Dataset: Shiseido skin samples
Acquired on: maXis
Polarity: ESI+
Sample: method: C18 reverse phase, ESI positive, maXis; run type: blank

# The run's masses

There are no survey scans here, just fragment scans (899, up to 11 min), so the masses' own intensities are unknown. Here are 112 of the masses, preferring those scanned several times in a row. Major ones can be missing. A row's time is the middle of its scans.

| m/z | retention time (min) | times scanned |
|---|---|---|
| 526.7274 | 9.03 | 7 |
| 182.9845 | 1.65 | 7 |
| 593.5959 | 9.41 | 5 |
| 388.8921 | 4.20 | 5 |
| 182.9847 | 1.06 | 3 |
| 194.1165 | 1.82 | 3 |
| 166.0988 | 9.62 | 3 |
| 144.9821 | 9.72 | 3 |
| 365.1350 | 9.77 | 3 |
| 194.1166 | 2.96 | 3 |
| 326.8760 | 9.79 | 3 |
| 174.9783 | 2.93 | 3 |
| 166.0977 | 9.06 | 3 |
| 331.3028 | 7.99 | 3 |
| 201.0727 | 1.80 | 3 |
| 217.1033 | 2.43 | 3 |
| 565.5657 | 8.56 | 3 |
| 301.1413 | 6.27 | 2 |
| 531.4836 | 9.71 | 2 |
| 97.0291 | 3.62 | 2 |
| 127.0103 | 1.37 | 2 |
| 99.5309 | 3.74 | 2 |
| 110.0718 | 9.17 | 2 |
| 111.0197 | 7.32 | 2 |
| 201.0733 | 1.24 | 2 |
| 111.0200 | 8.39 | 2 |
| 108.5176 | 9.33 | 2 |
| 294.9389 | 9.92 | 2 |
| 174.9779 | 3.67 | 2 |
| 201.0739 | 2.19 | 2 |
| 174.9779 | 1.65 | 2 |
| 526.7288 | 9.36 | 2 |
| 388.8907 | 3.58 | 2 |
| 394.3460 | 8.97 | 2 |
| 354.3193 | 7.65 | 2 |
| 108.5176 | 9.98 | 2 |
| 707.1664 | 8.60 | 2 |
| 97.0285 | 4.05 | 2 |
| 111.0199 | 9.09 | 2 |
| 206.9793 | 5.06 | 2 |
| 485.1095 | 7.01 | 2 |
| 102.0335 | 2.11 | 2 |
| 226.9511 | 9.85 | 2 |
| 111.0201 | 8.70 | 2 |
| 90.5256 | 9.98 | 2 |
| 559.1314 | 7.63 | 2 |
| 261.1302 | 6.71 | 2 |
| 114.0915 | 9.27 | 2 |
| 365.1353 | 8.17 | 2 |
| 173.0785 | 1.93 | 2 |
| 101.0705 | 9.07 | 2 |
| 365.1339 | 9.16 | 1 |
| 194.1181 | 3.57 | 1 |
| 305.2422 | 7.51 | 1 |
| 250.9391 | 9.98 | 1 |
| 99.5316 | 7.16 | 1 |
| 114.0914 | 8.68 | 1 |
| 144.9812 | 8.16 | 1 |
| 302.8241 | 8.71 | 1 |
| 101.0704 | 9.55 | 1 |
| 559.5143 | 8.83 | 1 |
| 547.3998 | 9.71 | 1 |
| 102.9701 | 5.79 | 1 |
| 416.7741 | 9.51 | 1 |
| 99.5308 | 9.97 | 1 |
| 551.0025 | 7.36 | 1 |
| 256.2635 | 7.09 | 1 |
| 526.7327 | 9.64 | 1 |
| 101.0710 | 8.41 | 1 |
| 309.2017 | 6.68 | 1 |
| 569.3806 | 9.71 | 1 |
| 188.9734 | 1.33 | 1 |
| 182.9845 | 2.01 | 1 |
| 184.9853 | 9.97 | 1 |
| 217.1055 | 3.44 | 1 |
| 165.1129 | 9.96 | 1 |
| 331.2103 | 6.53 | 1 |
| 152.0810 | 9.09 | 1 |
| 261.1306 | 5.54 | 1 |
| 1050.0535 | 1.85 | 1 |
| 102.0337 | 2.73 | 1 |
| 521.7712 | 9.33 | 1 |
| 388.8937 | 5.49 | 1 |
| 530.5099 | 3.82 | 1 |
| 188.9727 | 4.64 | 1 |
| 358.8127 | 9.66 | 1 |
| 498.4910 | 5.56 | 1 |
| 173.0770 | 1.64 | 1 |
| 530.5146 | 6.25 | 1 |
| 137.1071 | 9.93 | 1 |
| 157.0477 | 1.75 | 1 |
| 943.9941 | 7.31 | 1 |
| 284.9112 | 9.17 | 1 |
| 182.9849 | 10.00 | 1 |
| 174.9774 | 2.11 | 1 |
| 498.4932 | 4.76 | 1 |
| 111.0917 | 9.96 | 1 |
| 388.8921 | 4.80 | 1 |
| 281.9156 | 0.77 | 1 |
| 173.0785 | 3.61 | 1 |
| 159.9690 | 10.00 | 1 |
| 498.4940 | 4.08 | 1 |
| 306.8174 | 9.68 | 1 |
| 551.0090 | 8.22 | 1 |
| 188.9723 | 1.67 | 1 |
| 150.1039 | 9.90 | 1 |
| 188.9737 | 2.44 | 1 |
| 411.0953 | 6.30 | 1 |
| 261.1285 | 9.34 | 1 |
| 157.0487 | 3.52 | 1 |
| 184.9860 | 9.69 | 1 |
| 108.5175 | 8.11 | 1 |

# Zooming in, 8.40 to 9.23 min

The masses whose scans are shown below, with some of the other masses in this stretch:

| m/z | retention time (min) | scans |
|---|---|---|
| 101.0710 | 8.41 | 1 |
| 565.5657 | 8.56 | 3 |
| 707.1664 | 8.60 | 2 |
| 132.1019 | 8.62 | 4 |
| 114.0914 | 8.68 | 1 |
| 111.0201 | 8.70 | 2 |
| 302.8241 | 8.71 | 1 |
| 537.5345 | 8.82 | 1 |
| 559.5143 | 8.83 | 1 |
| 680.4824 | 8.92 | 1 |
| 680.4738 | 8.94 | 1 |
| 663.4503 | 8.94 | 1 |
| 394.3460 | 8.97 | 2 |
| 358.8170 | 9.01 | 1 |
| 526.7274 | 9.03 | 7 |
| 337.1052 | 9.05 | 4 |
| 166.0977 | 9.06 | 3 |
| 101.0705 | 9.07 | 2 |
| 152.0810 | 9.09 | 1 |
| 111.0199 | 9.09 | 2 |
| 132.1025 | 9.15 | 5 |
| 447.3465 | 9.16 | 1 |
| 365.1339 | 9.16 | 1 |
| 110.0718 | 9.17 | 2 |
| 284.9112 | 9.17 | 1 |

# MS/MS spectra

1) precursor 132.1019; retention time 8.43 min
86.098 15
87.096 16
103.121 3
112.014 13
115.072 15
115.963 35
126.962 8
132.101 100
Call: Ion C6H14NO2+, likely [M+H]+ of C6H13NO2; structure open.

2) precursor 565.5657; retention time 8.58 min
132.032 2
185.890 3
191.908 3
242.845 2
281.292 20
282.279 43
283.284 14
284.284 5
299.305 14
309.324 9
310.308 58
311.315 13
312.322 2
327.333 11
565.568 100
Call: [M+H]+ of C36H72N2O2; probably N-[2-(hexadecanoylamino)ethyl]octadecanamide, CCCCCCCCCCCCCCCCCC(=O)NCCNC(=O)CCCCCCCCCCCCCCC or a near isomer. Estimated probability 0.72.
Peaks:
m/z 281.292 C18H37N2+
m/z 282.279 C18H36NO+
m/z 299.305 C18H39N2O+
m/z 309.324 C20H41N2+
m/z 310.308 C20H40NO+
m/z 565.568 C36H73N2O2+ (precursor)

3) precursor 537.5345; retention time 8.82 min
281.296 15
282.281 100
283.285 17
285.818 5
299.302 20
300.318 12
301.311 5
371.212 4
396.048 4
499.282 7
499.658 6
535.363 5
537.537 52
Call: [M+H]+ of C34H68N2O2; a weak lead is N-[2-(hexadecanoylamino)ethyl]hexadecanamide, CCCCCCCCCCCCCCCC(=O)NCCNC(=O)CCCCCCCCCCCCCCC or something close to it. This scan alone may not settle the call. Estimated probability 0.56.
Peaks:
m/z 281.296 C18H37N2+
m/z 282.281 C18H36NO+
m/z 301.311 C19H41O2+
m/z 537.537 C34H69N2O2+ (precursor)

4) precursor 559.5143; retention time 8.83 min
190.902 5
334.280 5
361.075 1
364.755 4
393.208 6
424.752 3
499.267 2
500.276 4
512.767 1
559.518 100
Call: Elutes with scan 3, and together they fit one molecule, C34H68N2O2, as [M+H]+ there and [M+Na]+ here. The ion is then C34H68N2NaO2+.

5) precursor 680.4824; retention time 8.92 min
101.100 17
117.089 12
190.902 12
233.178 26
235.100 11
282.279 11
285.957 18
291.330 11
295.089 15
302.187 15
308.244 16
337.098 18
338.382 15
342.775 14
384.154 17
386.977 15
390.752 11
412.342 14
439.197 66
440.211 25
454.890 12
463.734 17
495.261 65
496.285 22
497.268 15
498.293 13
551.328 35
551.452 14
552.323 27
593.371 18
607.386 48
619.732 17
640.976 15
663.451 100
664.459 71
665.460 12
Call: Tentative composition C42H67NO4P+. This ion alone may not settle the call. Estimated probability 0.86.
Peaks:
m/z 282.279 C18H36NO+
m/z 302.187 C15H29NO3P+
m/z 338.382 C23H48N+
m/z 495.261 C30H40O4P+
m/z 551.328 C34H48O4P+
m/z 552.323 C33H47NO4P+
m/z 593.371 C37H54O4P+ (C5H13N lost)
m/z 607.386 C38H56O4P+ (C4H11N lost)
m/z 663.451 C42H64O4P+ (NH3 lost)

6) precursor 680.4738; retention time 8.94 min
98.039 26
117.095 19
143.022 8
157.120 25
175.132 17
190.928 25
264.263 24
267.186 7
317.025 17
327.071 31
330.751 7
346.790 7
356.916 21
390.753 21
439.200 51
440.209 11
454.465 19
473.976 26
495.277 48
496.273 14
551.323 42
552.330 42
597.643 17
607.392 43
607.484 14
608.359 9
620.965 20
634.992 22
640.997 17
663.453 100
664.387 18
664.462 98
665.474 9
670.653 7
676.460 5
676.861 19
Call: Tentative composition C42H67NO4P+. This scan alone may not settle the call.

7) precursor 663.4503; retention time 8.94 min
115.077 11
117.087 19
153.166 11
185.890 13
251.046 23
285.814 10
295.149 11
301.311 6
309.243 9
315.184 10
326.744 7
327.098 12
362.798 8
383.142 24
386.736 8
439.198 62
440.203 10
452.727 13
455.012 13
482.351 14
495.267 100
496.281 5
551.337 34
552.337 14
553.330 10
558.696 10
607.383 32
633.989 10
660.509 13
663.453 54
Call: Ion C42H64O4P+, likely [M+H]+ of C42H63O4P; structure open.

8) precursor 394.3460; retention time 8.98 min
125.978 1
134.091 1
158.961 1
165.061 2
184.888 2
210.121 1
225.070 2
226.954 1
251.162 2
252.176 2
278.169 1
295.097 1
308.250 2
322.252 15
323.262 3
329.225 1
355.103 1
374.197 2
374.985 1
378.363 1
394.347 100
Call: Ion C28H44N+, likely [M+H]+ of C28H43N; structure open. Estimated probability 0.89.
Ranked candidates for C28H43N [M+H]+:
DODPA, CC(C)(C)CC(C)(C)c1ccc(Nc2ccc(C(C)(C)CC(C)(C)C)cc2)cc1, p=38%
none of these, p=62%
Peaks:
m/z 252.176 C18H22N+
m/z 322.252 C23H32N+ (C5H12 lost)
m/z 394.347 C28H44N+ (precursor)

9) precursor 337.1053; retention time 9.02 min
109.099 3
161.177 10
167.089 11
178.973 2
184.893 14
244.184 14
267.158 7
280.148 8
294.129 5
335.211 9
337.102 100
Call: Tentative composition C27H13+. Possibly formed in the source.

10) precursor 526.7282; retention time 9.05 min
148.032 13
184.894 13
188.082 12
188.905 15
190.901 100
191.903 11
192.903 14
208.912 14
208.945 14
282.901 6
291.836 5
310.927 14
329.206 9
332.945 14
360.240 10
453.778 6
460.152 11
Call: Likely inorganic or metal-containing ion. This scan alone may not settle the call. Estimated probability 0.75.

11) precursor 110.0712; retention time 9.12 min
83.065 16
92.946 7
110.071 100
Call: Tentative composition C5H8N3+. This scan alone may not settle the call.

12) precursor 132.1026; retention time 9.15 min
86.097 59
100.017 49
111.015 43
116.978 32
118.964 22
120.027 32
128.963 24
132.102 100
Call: Ion C6H14NO2+, likely [M+H]+ of C6H13NO2; structure open. Much of the strong signal is not assigned to this ion.

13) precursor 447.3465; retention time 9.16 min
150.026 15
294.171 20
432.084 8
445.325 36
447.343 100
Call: Tentative composition C28H47O4+. This scan alone may not settle the call.

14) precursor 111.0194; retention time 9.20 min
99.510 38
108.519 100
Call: Tentative composition C2H8O3P+. This scan alone may not settle the call. Much of the strong signal is not assigned to this ion.

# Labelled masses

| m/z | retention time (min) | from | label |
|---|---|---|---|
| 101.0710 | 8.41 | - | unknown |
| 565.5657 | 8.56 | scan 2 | likely N-[2-(hexadecanoylamino)ethyl]octadecanamide or an isomer, C36H72N2O2 [M+H]+, usually a lab contaminant |
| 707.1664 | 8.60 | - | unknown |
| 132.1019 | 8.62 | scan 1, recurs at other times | probably C6H13NO2 [M+H]+ (perhaps background, or a peak's tail) |
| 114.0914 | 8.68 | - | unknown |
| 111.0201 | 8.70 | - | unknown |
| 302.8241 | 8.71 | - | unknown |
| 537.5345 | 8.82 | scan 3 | tentatively N-[2-(hexadecanoylamino)ethyl]hexadecanamide or an isomer, C34H68N2O2 [M+H]+, usually a lab contaminant |
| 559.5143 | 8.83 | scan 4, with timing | probably [M+Na]+ of the molecule that gives 537.5345 (tentatively N-[2-(hexadecanoylamino)ethyl]hexadecanamide or an isomer), usually a lab contaminant |
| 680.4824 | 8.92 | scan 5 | tentatively C42H67NO4P+ |
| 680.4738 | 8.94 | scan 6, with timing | probably [M+NH4]+ of the molecule that gives 663.4503 (C42H63O4P) |
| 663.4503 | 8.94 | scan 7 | probably C42H63O4P [M+H]+ |
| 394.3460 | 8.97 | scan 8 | probably C28H43N [M+H]+ |
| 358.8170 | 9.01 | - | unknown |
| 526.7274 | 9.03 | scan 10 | probably an inorganic or metal-containing ion |
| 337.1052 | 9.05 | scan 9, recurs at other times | tentatively C27H13+ (perhaps background, or a peak's tail) |
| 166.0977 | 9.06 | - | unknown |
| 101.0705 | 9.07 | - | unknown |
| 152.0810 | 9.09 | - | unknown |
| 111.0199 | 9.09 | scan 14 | tentatively C2H8O3P+ (the spectrum may be mixed) |
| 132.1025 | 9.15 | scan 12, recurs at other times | probably C6H13NO2 [M+H]+ (the spectrum may be mixed) (perhaps background, or a peak's tail) |
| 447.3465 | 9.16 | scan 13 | tentatively C28H47O4+ |
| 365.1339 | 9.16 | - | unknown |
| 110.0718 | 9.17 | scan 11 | tentatively C5H8N3+ |
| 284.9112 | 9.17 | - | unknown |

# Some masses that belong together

- At 8.82 min, 2 masses probably come from one molecule, tentatively N-[2-(hexadecanoylamino)ethyl]hexadecanamide or an isomer (C34H68N2O2), usually a lab contaminant: 537.5345 [M+H]+ and 559.5143 [M+Na]+.
- At 8.94 min, 2 masses probably come from one molecule, C42H63O4P: 663.4503 [M+H]+ and 680.4738 [M+NH4]+.